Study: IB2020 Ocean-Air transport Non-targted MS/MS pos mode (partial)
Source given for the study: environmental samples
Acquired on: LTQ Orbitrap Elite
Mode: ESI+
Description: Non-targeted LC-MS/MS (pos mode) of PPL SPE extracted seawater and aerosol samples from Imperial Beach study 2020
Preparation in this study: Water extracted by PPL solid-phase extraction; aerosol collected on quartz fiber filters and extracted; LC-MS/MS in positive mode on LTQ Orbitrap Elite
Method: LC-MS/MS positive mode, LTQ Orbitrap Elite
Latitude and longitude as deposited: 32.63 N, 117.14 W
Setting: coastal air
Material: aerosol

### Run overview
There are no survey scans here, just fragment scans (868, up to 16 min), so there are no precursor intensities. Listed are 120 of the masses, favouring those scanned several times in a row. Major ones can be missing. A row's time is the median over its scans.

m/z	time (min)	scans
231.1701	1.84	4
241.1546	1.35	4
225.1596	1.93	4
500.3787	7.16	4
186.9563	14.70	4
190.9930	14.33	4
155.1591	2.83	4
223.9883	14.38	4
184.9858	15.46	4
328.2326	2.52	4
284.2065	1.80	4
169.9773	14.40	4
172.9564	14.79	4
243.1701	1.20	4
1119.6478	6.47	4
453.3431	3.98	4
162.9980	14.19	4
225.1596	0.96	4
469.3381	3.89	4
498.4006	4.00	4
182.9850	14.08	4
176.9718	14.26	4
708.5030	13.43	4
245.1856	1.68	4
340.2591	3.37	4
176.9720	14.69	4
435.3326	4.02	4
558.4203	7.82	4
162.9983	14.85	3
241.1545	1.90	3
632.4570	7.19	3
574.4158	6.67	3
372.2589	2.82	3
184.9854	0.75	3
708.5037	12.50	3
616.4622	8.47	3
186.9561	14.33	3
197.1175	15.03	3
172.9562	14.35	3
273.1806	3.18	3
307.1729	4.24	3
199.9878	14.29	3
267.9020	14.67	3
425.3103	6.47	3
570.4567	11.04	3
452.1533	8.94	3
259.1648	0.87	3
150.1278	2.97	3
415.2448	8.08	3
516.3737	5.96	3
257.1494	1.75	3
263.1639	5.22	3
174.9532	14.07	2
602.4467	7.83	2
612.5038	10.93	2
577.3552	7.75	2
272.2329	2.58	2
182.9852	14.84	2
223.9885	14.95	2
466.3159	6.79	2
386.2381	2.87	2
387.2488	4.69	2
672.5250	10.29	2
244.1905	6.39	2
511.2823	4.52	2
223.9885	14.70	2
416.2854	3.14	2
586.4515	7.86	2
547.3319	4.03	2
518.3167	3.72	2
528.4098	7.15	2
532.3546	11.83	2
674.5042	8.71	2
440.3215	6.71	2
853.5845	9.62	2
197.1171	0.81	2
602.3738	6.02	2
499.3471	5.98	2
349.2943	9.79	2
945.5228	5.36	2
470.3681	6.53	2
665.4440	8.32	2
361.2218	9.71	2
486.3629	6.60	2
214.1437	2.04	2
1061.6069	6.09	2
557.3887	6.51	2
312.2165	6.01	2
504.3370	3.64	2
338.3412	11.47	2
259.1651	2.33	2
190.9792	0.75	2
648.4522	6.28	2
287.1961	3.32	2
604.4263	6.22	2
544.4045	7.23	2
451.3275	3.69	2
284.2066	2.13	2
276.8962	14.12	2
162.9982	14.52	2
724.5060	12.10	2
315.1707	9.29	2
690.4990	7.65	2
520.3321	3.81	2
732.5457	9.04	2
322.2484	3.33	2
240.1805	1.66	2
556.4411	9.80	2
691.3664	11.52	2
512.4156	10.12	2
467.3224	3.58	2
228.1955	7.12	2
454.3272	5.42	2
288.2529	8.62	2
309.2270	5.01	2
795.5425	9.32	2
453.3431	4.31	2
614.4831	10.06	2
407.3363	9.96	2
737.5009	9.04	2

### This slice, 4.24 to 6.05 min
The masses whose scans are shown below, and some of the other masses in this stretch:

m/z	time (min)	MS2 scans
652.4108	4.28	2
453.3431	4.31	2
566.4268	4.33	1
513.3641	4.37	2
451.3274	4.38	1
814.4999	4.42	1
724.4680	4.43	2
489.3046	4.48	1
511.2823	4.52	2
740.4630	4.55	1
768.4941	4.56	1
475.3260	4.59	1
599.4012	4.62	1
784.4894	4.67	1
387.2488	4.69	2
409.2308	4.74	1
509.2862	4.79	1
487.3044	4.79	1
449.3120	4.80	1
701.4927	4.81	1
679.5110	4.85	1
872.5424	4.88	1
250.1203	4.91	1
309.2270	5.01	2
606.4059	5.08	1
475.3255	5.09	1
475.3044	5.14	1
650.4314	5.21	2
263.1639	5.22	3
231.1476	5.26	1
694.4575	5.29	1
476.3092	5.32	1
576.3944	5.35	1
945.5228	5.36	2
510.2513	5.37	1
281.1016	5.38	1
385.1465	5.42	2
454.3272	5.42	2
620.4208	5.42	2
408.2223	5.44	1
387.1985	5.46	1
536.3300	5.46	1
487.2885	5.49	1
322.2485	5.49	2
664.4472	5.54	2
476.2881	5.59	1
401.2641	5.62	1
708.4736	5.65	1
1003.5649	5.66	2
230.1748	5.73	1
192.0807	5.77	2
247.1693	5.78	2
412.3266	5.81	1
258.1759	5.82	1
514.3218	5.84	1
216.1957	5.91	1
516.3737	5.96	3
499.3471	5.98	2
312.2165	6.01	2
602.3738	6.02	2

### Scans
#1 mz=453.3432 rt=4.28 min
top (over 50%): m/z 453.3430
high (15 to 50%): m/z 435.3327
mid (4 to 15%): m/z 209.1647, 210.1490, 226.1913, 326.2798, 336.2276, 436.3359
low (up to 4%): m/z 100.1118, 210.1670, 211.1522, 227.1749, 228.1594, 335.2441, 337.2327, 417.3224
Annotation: [M+H]+ of C24H44N4O4; best candidate, uncertain: O=C1CCCCC(=O)NCCCCCCNC(=O)CCCCC(=O)NCCCCCCN1. Class: Lactams.
Candidates for C24H44N4O4 [M+H]+, with the chance of each: O=C1CCCCC(=O)NCCCCCCNC(=O)CCCCC(=O)NCCCCCCN1 (65%); O=C1CCCCCNC(=O)CCCCCNC(=O)CCCCCNC(=O)CCCCCN1 (8%); none of these (27%)
Peak formulas, by exact mass: m/z 453.3430 precursor; m/z 435.3327 C24H43N4O3+ (H2O lost); m/z 336.2276 C18H30N3O3+ (C6H15NO lost); m/z 326.2798 C18H36N3O2+ (C6H9NO2 lost); m/z 228.1594 C12H22NO3+; m/z 226.1913 C12H24N3O+; m/z 210.1490 C12H20NO2+; m/z 209.1647 C12H21N2O+; m/z 100.1118 C6H14N+

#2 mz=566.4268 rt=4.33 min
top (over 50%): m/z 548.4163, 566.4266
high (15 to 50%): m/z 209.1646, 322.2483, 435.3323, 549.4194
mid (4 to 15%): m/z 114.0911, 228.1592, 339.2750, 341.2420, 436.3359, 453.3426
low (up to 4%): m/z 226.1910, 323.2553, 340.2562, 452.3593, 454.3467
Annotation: C30H56N5O5+; most likely C30H55N5O5 as [M+H]+. No structure assigned.
Candidates for C30H55N5O5 [M+H]+, with the chance of each: O=C1CCCCCNC(=O)CCCCCNC(=O)CCCCCNC(=O)CCCCCNC(=O)CCCCCN1 (45%); none of these (55%)
Peak formulas, by exact mass: m/z 566.4266 precursor; m/z 548.4163 C30H54N5O4+ (H2O lost); m/z 453.3426 C24H45N4O4+ (C6H11NO lost); m/z 435.3323 C24H43N4O3+ (C6H13NO2 lost); m/z 341.2420 C18H33N2O4+; m/z 339.2750 C18H35N4O2+; m/z 322.2483 C18H32N3O2+; m/z 228.1592 C12H22NO3+; m/z 209.1646 C12H21N2O+; m/z 114.0911 C6H12NO+

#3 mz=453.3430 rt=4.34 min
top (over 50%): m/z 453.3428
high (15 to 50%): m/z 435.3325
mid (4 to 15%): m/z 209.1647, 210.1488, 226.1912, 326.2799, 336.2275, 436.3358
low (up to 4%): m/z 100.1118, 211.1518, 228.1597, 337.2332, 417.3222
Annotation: [M+H]+ of C24H44N4O4; best candidate, uncertain: O=C1CCCCC(=O)NCCCCCCNC(=O)CCCCC(=O)NCCCCCCN1. Class: Lactams.
Candidates for C24H44N4O4 [M+H]+, with the chance of each: O=C1CCCCC(=O)NCCCCCCNC(=O)CCCCC(=O)NCCCCCCN1 (65%); O=C1CCCCCNC(=O)CCCCCNC(=O)CCCCCNC(=O)CCCCCN1 (8%); none of these (27%)
Peak formulas, by exact mass: m/z 453.3428 precursor; m/z 435.3325 C24H43N4O3+ (H2O lost); m/z 336.2275 C18H30N3O3+ (C6H15NO lost); m/z 326.2799 C18H36N3O2+ (C6H9NO2 lost); m/z 226.1912 C12H24N3O+; m/z 210.1488 C12H20NO2+; m/z 209.1647 C12H21N2O+; m/z 100.1118 C6H14N+

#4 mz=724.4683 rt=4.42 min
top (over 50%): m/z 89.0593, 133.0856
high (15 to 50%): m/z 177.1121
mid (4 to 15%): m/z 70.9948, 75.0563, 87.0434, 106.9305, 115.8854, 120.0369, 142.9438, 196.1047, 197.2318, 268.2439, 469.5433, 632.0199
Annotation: Tentative composition C32H70NO16+.
Candidates for C32H66O16 [M+NH4]+, with the chance of each: OCCOCCOCCOCCOCCOCCOCCOCCCCOCCOCCOCCOCCOCCOCCOCCO (in silico) (11%); CCOCCOCCOCCOCCOCCOCCOCCOCCOCCOCCOCCOCCOCCOCCOCCO (4%); none of these (85%)
Peak formulas, by exact mass: m/z 177.1121 C8H17O4+; m/z 133.0856 C6H13O3+; m/z 89.0593 C4H9O2+; m/z 87.0434 C4H7O2+

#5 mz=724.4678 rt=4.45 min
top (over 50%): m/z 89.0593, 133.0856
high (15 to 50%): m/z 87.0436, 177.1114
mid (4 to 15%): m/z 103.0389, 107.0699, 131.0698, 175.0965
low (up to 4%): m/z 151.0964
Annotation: Tentative composition C32H70NO16+.
Candidates for C32H66O16 [M+NH4]+, with the chance of each: OCCOCCOCCOCCOCCOCCOCCOCCCCOCCOCCOCCOCCOCCOCCOCCO (in silico) (11%); CCOCCOCCOCCOCCOCCOCCOCCOCCOCCOCCOCCOCCOCCOCCOCCO (4%); none of these (85%)
Peak formulas, by exact mass: m/z 177.1114 C8H17O4+; m/z 175.0965 C8H15O4+; m/z 133.0856 C6H13O3+; m/z 131.0698 C6H11O3+; m/z 107.0699 C4H11O3+; m/z 103.0389 C4H7O3+; m/z 89.0593 C4H9O2+; m/z 87.0436 C4H7O2+

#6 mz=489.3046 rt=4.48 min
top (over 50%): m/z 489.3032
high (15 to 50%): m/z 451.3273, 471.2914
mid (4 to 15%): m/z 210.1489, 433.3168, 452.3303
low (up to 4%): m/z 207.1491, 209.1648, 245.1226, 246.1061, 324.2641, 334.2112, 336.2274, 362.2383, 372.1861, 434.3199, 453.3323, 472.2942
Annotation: The ion is C24H42N4NaO5+. This ion alone may not settle the call.

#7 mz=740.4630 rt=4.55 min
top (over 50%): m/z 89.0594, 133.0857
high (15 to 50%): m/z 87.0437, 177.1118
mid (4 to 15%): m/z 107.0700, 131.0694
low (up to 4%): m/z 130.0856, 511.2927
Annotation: Likely HO-PEG16-OH, OCCOCCOCCOCCOCCOCCOCCOCCOCCOCCOCCOCCOCCOCCOCCOCCO (C32H66O17, [M+NH4]+).
Candidates for C32H66O17 [M+NH4]+, with the chance of each: HO-PEG16-OH, OCCOCCOCCOCCOCCOCCOCCOCCOCCOCCOCCOCCOCCOCCOCCOCCO (84%); none of these (16%)
Peak formulas, by exact mass: m/z 177.1118 C8H17O4+; m/z 133.0857 C6H13O3+; m/z 131.0694 C6H11O3+; m/z 107.0700 C4H11O3+; m/z 89.0594 C4H9O2+; m/z 87.0437 C4H7O2+

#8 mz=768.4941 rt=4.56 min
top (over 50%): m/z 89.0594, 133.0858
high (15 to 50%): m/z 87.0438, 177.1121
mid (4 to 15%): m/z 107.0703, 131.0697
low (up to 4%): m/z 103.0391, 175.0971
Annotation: C34H74NO17+; most likely C34H70O17 as [M+NH4]+. No structure assigned.
Candidates for C34H70O17 [M+NH4]+, with the chance of each: CCC(CO)(COCCOCCOCCOCCOCCOCCOCCO)COCCOCCOCCOCCOCCOCCOCCO (in silico) (7%); CCC(COCCOCCOCCOCCO)(COCCOCCOCCOCCOCCO)COCCOCCOCCOCCOCCO (in silico) (4%); none of these (89%)
Peak formulas, by exact mass: m/z 177.1121 C8H17O4+; m/z 133.0858 C6H13O3+; m/z 131.0697 C6H11O3+; m/z 107.0703 C4H11O3+; m/z 89.0594 C4H9O2+; m/z 87.0438 C4H7O2+

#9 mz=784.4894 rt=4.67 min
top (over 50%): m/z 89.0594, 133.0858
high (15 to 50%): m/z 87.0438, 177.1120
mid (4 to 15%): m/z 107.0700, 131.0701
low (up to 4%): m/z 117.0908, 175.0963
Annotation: Likely HO-PEG17-OH, OCCOCCOCCOCCOCCOCCOCCOCCOCCOCCOCCOCCOCCOCCOCCOCCOCCO (C34H70O18, [M+NH4]+).
Candidates for C34H70O18 [M+NH4]+, with the chance of each: HO-PEG17-OH, OCCOCCOCCOCCOCCOCCOCCOCCOCCOCCOCCOCCOCCOCCOCCOCCOCCO (87%); none of these (13%)
Peak formulas, by exact mass: m/z 177.1120 C8H17O4+; m/z 133.0858 C6H13O3+; m/z 131.0701 C6H11O3+; m/z 107.0700 C4H11O3+; m/z 89.0594 C4H9O2+; m/z 87.0438 C4H7O2+

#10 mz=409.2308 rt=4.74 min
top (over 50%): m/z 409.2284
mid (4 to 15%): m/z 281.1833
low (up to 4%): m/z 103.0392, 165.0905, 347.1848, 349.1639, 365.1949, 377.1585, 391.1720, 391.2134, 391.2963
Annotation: The ion is C19H34N2NaO6+. This ion alone may not settle the call.

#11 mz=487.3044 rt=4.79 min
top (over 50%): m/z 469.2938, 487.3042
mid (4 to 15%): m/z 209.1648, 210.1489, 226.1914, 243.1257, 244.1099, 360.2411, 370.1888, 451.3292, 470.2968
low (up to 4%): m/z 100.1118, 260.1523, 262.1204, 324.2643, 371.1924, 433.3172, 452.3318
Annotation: Tentative composition C29H43O6+.
Candidates for C29H42O6 [M+H]+, with the chance of each: Kendomycin, CC1=CC(C)CCC2OC(C3=C(O)C(=O)C(C)=C4OC(O)(C=C43)C(C)CC(C)C1)C(C)C(O)C2C (22%); none of these (78%)
Peak formulas, by exact mass: m/z 487.3042 precursor; m/z 469.2938 C29H41O5+ (H2O lost)

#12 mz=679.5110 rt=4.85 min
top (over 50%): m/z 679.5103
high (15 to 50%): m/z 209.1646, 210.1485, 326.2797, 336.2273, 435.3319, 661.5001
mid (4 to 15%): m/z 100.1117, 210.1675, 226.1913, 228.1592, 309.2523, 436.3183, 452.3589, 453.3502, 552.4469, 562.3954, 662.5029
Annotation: [M+H]+ of C36H66N6O6; best candidate, uncertain: O=C1CCCCC(=O)NCCCCCCNC(=O)CCCCC(=O)NCCCCCCNC(=O)CCCCC(=O)NCCCCCCN1.
Candidates for C36H66N6O6 [M+H]+, with the chance of each: O=C1CCCCC(=O)NCCCCCCNC(=O)CCCCC(=O)NCCCCCCNC(=O)CCCCC(=O)NCCCCCCN1 (58%); none of these (42%)
Peak formulas, by exact mass: m/z 679.5103 precursor; m/z 661.5001 C36H65N6O5+ (H2O lost); m/z 562.3954 C30H52N5O5+ (C6H15NO lost); m/z 552.4469 C30H58N5O4+ (C6H9NO2 lost); m/z 452.3589 C24H46N5O3+; m/z 436.3183 C26H44O5+•; m/z 435.3319 C24H43N4O3+; m/z 336.2273 C18H30N3O3+; m/z 326.2797 C18H36N3O2+; m/z 309.2523 C18H33N2O2+; m/z 228.1592 C12H22NO3+; m/z 226.1913 C12H24N3O+; m/z 210.1485 C12H20NO2+; m/z 209.1646 C12H21N2O+; m/z 100.1117 C6H14N+

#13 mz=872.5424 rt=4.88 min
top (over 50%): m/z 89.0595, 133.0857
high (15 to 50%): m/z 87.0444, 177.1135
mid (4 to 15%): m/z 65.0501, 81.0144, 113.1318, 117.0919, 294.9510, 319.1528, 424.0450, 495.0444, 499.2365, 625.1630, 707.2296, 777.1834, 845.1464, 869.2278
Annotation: [M+NH4]+ of C38H78O20; best candidate, uncertain: OCCOCCOCCOCCOCCOCCOCCOCCOCCOCCOCCOCCOCCOCCOCCOCCOCCOCCOCCO. Class: Organooxygen compounds.
Candidates for C38H78O20 [M+NH4]+, with the chance of each: OCCOCCOCCOCCOCCOCCOCCOCCOCCOCCOCCOCCOCCOCCOCCOCCOCCOCCOCCO (69%); none of these (31%)
Peak formulas, by exact mass: m/z 319.1528 C18H23O5+; m/z 177.1135 C11H15NO+•; m/z 133.0857 C6H13O3+; m/z 113.1318 C8H17+; m/z 89.0595 C4H9O2+; m/z 87.0444 C4H7O2+

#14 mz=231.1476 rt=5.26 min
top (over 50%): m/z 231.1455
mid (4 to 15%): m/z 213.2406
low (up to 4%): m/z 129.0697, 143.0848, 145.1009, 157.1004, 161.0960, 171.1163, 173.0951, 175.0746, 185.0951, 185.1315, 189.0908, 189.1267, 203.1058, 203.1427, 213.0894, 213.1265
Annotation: Low-mass fragments fit 173.0951 C12H13O+, 171.1163 C13H15+, 157.1004 C12H13+, 145.1009 C11H13+, 143.0848 C11H11+, 129.0697 C10H9+.

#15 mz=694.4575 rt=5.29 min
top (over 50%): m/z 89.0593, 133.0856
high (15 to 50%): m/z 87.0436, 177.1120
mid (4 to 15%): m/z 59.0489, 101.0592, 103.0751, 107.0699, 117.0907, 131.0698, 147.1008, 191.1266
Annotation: C31H68NO15+; most likely C31H64O15 as [M+NH4]+. No structure assigned.
Peak formulas, by exact mass: m/z 191.1266 C9H19O4+; m/z 177.1120 C8H17O4+; m/z 147.1008 C7H15O3+; m/z 133.0856 C6H13O3+; m/z 131.0698 C6H11O3+; m/z 117.0907 C6H13O2+; m/z 107.0699 C4H11O3+; m/z 103.0751 C5H11O2+; m/z 101.0592 C5H9O2+; m/z 89.0593 C4H9O2+; m/z 87.0436 C4H7O2+; m/z 59.0489 C3H7O+

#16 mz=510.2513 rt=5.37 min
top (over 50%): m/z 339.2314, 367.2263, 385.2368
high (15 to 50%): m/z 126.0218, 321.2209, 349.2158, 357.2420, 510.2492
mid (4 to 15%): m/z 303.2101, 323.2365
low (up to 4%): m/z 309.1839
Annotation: Likely Taurodehydrocholic acid, CC(CCC(=O)NCCS(=O)(=O)O)C1CCC2C3C(=O)CC4CC(=O)CCC4(C)C3CC(=O)C12C or a close isomer (C26H39NO7S, [M+H]+).
Candidates for C26H39NO7S [M+H]+, with the chance of each: Taurodehydrocholic acid, CC(CCC(=O)NCCS(=O)(=O)O)C1CCC2C3C(=O)CC4CC(=O)CCC4(C)C3CC(=O)C12C (9%); CC(CCC(=O)NCCS(=O)(=O)O)C1CCC2C3CC(=O)C4CC(=O)CCC4(C)C3CC(=O)C12C (in silico) (3%); none of these (88%)
Peak formulas, by exact mass: m/z 510.2492 precursor; m/z 385.2368 C24H33O4+ (C2H7NO3S lost); m/z 367.2263 C24H31O3+; m/z 357.2420 C23H33O3+ (C3H7NO4S lost); m/z 349.2158 C24H29O2+; m/z 339.2314 C23H31O2+ (C3H9NO5S lost); m/z 323.2365 C23H31O+ (C3H9NO6S lost); m/z 321.2209 C23H29O+; m/z 303.2101 C23H27+; m/z 126.0218 C2H8NO3S+

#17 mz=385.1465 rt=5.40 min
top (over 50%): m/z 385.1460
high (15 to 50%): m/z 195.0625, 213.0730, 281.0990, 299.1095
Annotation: Likely CC(O)CC(=O)OC(C)CC(=O)OC(C)CC(=O)OC(C)CC(=O)O (C16H26O9, [M+Na]+).
Candidates for C16H26O9 [M+Na]+, with the chance of each: CC(O)CC(=O)OC(C)CC(=O)OC(C)CC(=O)OC(C)CC(=O)O (78%); none of these (22%)
Peak formulas, by exact mass: m/z 385.1460 precursor; m/z 299.1095 C12H20NaO7+ (C4H6O2 lost); m/z 281.0990 C12H18NaO6+ (C4H8O3 lost); m/z 213.0730 C8H14NaO5+ (C8H12O4 lost); m/z 195.0625 C8H12NaO4+ (C8H14O5 lost)

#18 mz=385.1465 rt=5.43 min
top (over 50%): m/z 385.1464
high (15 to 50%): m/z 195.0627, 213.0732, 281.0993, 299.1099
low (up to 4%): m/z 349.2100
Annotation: Likely CC(O)CC(=O)OC(C)CC(=O)OC(C)CC(=O)OC(C)CC(=O)O (C16H26O9, [M+Na]+). Class: Carboxylic acids and derivatives.
Candidates for C16H26O9 [M+Na]+, with the chance of each: CC(O)CC(=O)OC(C)CC(=O)OC(C)CC(=O)OC(C)CC(=O)O (78%); none of these (22%)
Peak formulas, by exact mass: m/z 385.1464 precursor; m/z 299.1099 C12H20NaO7+ (C4H6O2 lost); m/z 281.0993 C12H18NaO6+ (C4H8O3 lost); m/z 213.0732 C8H14NaO5+ (C8H12O4 lost); m/z 195.0627 C8H12NaO4+ (C8H14O5 lost)

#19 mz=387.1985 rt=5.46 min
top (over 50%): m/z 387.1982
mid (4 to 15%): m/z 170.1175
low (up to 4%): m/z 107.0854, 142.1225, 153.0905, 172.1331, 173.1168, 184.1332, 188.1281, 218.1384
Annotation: The ion is C17H32NaO8+. This ion alone may not settle the call.

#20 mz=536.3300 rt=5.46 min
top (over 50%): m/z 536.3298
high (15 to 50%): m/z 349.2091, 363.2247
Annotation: Tentative composition C26H47N3NaO7+.
Peak formulas, by exact mass: m/z 536.3298 precursor; m/z 363.2247 C18H32N2NaO4+ (C8H15NO3 lost); m/z 349.2091 C17H30N2NaO4+ (C9H17NO3 lost)

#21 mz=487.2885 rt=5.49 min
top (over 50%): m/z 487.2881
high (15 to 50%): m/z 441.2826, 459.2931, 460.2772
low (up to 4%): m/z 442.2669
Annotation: Losses from the precursor: HCN to 460.2772, CO to 459.2931, CH2O2 to 441.2826. Ranked ion formulas (unconfirmed): C24H40N4NaO5+, score 0.19.

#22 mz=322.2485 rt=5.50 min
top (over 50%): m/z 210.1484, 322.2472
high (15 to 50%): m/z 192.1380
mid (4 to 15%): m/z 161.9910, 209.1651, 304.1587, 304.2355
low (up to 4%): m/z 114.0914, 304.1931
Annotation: Tentative composition C18H32N3O2+. A better scan would help confirm this.
Peak formulas, by exact mass: m/z 322.2472 precursor; m/z 210.1484 C12H20NO2+ (C6H12N2 lost); m/z 209.1651 C12H21N2O+ (C6H11NO lost); m/z 192.1380 C12H18NO+ (C6H14N2O lost)

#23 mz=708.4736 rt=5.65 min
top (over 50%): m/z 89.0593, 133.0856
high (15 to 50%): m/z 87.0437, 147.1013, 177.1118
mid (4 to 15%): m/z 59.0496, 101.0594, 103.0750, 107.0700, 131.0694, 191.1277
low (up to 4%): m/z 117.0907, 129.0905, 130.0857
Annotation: C32H70NO15+; most likely C32H66O15 as [M+NH4]+. No structure assigned.
Peak formulas, by exact mass: m/z 191.1277 C9H19O4+; m/z 177.1118 C8H17O4+; m/z 147.1013 C7H15O3+; m/z 133.0856 C6H13O3+; m/z 131.0694 C6H11O3+; m/z 107.0700 C4H11O3+; m/z 103.0750 C5H11O2+; m/z 101.0594 C5H9O2+; m/z 89.0593 C4H9O2+; m/z 87.0437 C4H7O2+; m/z 59.0496 C3H7O+

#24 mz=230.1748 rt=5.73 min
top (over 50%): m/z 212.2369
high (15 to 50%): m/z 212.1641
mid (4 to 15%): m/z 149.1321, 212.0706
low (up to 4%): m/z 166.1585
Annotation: C12H24NO3+; most likely C12H23NO3 as [M+H]+. No structure assigned.

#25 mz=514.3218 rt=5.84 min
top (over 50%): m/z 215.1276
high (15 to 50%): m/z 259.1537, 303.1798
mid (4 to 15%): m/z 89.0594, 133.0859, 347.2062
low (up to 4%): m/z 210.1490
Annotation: C23H48NO11+; most likely C23H44O11 as [M+NH4]+. No structure assigned.
Candidates for C23H44O11 [M+NH4]+, with the chance of each: O=C(O)CCCCCCCC(=O)OCCOCCOCCOCCOCCOCCOCCO (in silico) (15%); O=C(CCCCCCCC(=O)OCCOCCOCCOCCO)OCCOCCOCCO (in silico) (7%); none of these (78%)
Peak formulas, by exact mass: m/z 259.1537 C13H23O5+; m/z 215.1276 C11H19O4+; m/z 133.0859 C6H13O3+; m/z 89.0594 C4H9O2+

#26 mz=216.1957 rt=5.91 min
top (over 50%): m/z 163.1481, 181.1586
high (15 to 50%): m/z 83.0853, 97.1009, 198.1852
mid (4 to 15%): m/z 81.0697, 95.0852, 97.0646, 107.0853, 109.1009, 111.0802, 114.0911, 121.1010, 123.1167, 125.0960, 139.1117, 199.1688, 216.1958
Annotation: The ion is C12H26NO2+.
Peak formulas, by exact mass: m/z 216.1958 precursor; m/z 199.1688 C12H23O2+ (NH3 lost); m/z 198.1852 C12H24NO+ (H2O lost); m/z 181.1586 C12H21O+ (H2O + NH3 lost); m/z 163.1481 C12H19+ (2 H2O + NH3 lost); m/z 139.1117 C9H15O+; m/z 123.1167 C9H15+; m/z 121.1010 C9H13+; m/z 114.0911 C6H12NO+ (C6H14O lost); m/z 111.0802 C7H11O+; m/z 109.1009 C8H13+; m/z 107.0853 C8H11+; m/z 97.1009 C7H13+ (C5H13NO2 lost); m/z 97.0646 C6H9O+; m/z 95.0852 C7H11+; m/z 83.0853 C6H11+ (C6H15NO2 lost); m/z 81.0697 C6H9+

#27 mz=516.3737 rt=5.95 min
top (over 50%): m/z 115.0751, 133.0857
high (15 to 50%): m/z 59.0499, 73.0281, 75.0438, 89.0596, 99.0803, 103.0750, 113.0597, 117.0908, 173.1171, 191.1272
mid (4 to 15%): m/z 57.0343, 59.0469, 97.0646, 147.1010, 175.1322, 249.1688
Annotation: C24H54NO10+; most likely C24H50O10 as [M+NH4]+. No structure assigned.
Peak formulas, by exact mass: m/z 249.1688 C12H25O5+; m/z 191.1272 C9H19O4+; m/z 175.1322 C9H19O3+; m/z 173.1171 C9H17O3+; m/z 147.1010 C7H15O3+; m/z 133.0857 C6H13O3+; m/z 117.0908 C6H13O2+; m/z 115.0751 C6H11O2+; m/z 113.0597 C6H9O2+; m/z 103.0750 C5H11O2+; m/z 99.0803 C6H11O+; m/z 97.0646 C6H9O+; m/z 89.0596 C4H9O2+; m/z 75.0438 C3H7O2+; m/z 73.0281 C3H5O2+; m/z 59.0499 C3H7O+; m/z 57.0343 C3H5O+

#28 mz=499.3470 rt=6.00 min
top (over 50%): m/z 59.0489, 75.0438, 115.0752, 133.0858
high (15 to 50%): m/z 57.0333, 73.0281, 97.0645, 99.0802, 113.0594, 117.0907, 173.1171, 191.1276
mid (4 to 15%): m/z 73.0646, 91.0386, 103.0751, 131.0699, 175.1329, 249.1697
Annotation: Elutes with scan 27, and the two masses fit one molecule, C24H50O10, as [M+NH4]+ there and [M+H]+ here. That would make the ion C24H51O10+.
Peak formulas, by exact mass: m/z 249.1697 C12H25O5+; m/z 191.1276 C9H19O4+; m/z 175.1329 C9H19O3+; m/z 173.1171 C9H17O3+; m/z 133.0858 C6H13O3+; m/z 131.0699 C6H11O3+; m/z 117.0907 C6H13O2+; m/z 115.0752 C6H11O2+; m/z 113.0594 C6H9O2+; m/z 103.0751 C5H11O2+; m/z 99.0802 C6H11O+; m/z 97.0645 C6H9O+; m/z 91.0386 C3H7O3+; m/z 75.0438 C3H7O2+; m/z 73.0646 C4H9O+; m/z 73.0281 C3H5O2+; m/z 59.0489 C3H7O+; m/z 57.0333 C3H5O+

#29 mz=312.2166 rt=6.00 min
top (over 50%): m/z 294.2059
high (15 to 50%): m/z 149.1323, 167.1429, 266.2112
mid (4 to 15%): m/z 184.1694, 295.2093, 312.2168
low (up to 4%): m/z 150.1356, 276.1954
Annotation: The ion is C17H30NO4+.
Peak formulas, by exact mass: m/z 312.2168 precursor; m/z 294.2059 C17H28NO3+ (H2O lost); m/z 266.2112 C16H28NO2+ (CH2O2 lost); m/z 184.1694 C11H22NO+ (C6H8O3 lost); m/z 167.1429 C11H19O+ (C6H11NO3 lost); m/z 149.1323 C11H17+ (C6H13NO4 lost)

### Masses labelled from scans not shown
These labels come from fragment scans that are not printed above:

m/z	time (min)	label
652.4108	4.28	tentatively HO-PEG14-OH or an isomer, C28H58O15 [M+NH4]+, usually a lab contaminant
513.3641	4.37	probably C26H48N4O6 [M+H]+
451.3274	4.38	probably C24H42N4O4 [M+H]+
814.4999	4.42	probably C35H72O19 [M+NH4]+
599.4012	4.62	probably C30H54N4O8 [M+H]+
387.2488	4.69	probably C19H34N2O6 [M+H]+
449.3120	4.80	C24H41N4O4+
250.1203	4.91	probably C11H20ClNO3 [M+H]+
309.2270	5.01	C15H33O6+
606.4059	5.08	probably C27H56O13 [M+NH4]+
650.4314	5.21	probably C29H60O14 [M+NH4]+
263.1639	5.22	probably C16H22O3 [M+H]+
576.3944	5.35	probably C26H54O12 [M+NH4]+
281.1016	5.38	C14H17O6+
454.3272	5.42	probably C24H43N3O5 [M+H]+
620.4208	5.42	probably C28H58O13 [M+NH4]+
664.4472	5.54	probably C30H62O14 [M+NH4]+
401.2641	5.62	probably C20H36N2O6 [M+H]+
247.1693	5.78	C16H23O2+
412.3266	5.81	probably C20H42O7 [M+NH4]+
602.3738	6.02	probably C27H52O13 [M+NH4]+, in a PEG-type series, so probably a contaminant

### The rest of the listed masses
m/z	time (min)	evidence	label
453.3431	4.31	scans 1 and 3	tentatively O=C1CCCCC(=O)NCCCCCCNC(=O)CCCCC(=O)NCCCCCCN1, C24H44N4O4 [M+H]+, usually a lab contaminant
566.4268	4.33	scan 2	probably C30H55N5O5 [M+H]+
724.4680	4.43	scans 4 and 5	tentatively C32H70NO16+
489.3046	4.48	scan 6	probably C24H42N4NaO5+
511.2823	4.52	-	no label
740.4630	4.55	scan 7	likely HO-PEG16-OH, C32H66O17 [M+NH4]+, usually a lab contaminant
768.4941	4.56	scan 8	probably C34H70O17 [M+NH4]+
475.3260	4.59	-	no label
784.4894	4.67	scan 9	likely HO-PEG17-OH, C34H70O18 [M+NH4]+, usually a lab contaminant
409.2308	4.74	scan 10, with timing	probably [M+Na]+ of the molecule that gives 387.2488 (C19H34N2O6)
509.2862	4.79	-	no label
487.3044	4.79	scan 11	tentatively C29H43O6+
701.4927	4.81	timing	probably [M+Na]+ of the molecule that gives 679.5110 (C36H66N6O6), usually a lab contaminant
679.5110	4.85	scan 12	tentatively O=C1CCCCC(=O)NCCCCCCNC(=O)CCCCC(=O)NCCCCCCNC(=O)CCCCC(=O)NCCCCCCN1, C36H66N6O6 [M+H]+, usually a lab contaminant
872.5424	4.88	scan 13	tentatively OCCOCCOCCOCCOCCOCCOCCOCCOCCOCCOCCOCCOCCOCCOCCOCCOCCOCCOCCO, C38H78O20 [M+NH4]+, usually a lab contaminant
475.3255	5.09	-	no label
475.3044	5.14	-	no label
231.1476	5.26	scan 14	no label
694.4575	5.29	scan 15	probably C31H64O15 [M+NH4]+
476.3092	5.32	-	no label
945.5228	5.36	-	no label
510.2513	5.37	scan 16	likely Taurodehydrocholic acid or an isomer, C26H39NO7S [M+H]+
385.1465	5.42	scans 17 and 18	likely CC(O)CC(=O)OC(C)CC(=O)OC(C)CC(=O)OC(C)CC(=O)O, C16H26O9 [M+Na]+
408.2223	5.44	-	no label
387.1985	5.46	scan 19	probably C17H32NaO8+
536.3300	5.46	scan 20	tentatively C26H47N3NaO7+
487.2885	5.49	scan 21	no label
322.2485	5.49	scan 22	tentatively C18H32N3O2+
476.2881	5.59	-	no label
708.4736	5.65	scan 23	probably C32H66O15 [M+NH4]+
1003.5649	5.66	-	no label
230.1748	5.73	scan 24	probably C12H23NO3 [M+H]+
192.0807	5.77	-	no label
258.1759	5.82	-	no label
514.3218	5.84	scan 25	probably C23H44O11 [M+NH4]+, in a PEG-type series, so probably a contaminant
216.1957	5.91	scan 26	C12H26NO2+
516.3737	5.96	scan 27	probably C24H50O10 [M+NH4]+, in a PEG-type series, so probably a contaminant
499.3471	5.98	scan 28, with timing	probably [M+H]+ of the molecule that gives 516.3737 (C24H50O10), in a PEG-type series, so probably a contaminant
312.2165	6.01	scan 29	C17H30NO4+

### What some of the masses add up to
- At 4.69 min, 2 masses probably come from one molecule, C19H34N2O6: 387.2488 [M+H]+ and 409.2308 [M+Na]+.
- At 4.85 min, 2 masses probably come from one molecule, tentatively O=C1CCCCC(=O)NCCCCCCNC(=O)CCCCC(=O)NCCCCCCNC(=O)CCCCC(=O)NCCCCCCN1 (C36H66N6O6), usually a lab contaminant: 679.5110 [M+H]+ and 701.4927 [M+Na]+.
- At 5.96 min, 2 masses probably come from one molecule, C24H50O10, in a PEG-type series, so probably a contaminant: 516.3737 [M+NH4]+ and 499.3471 [M+H]+.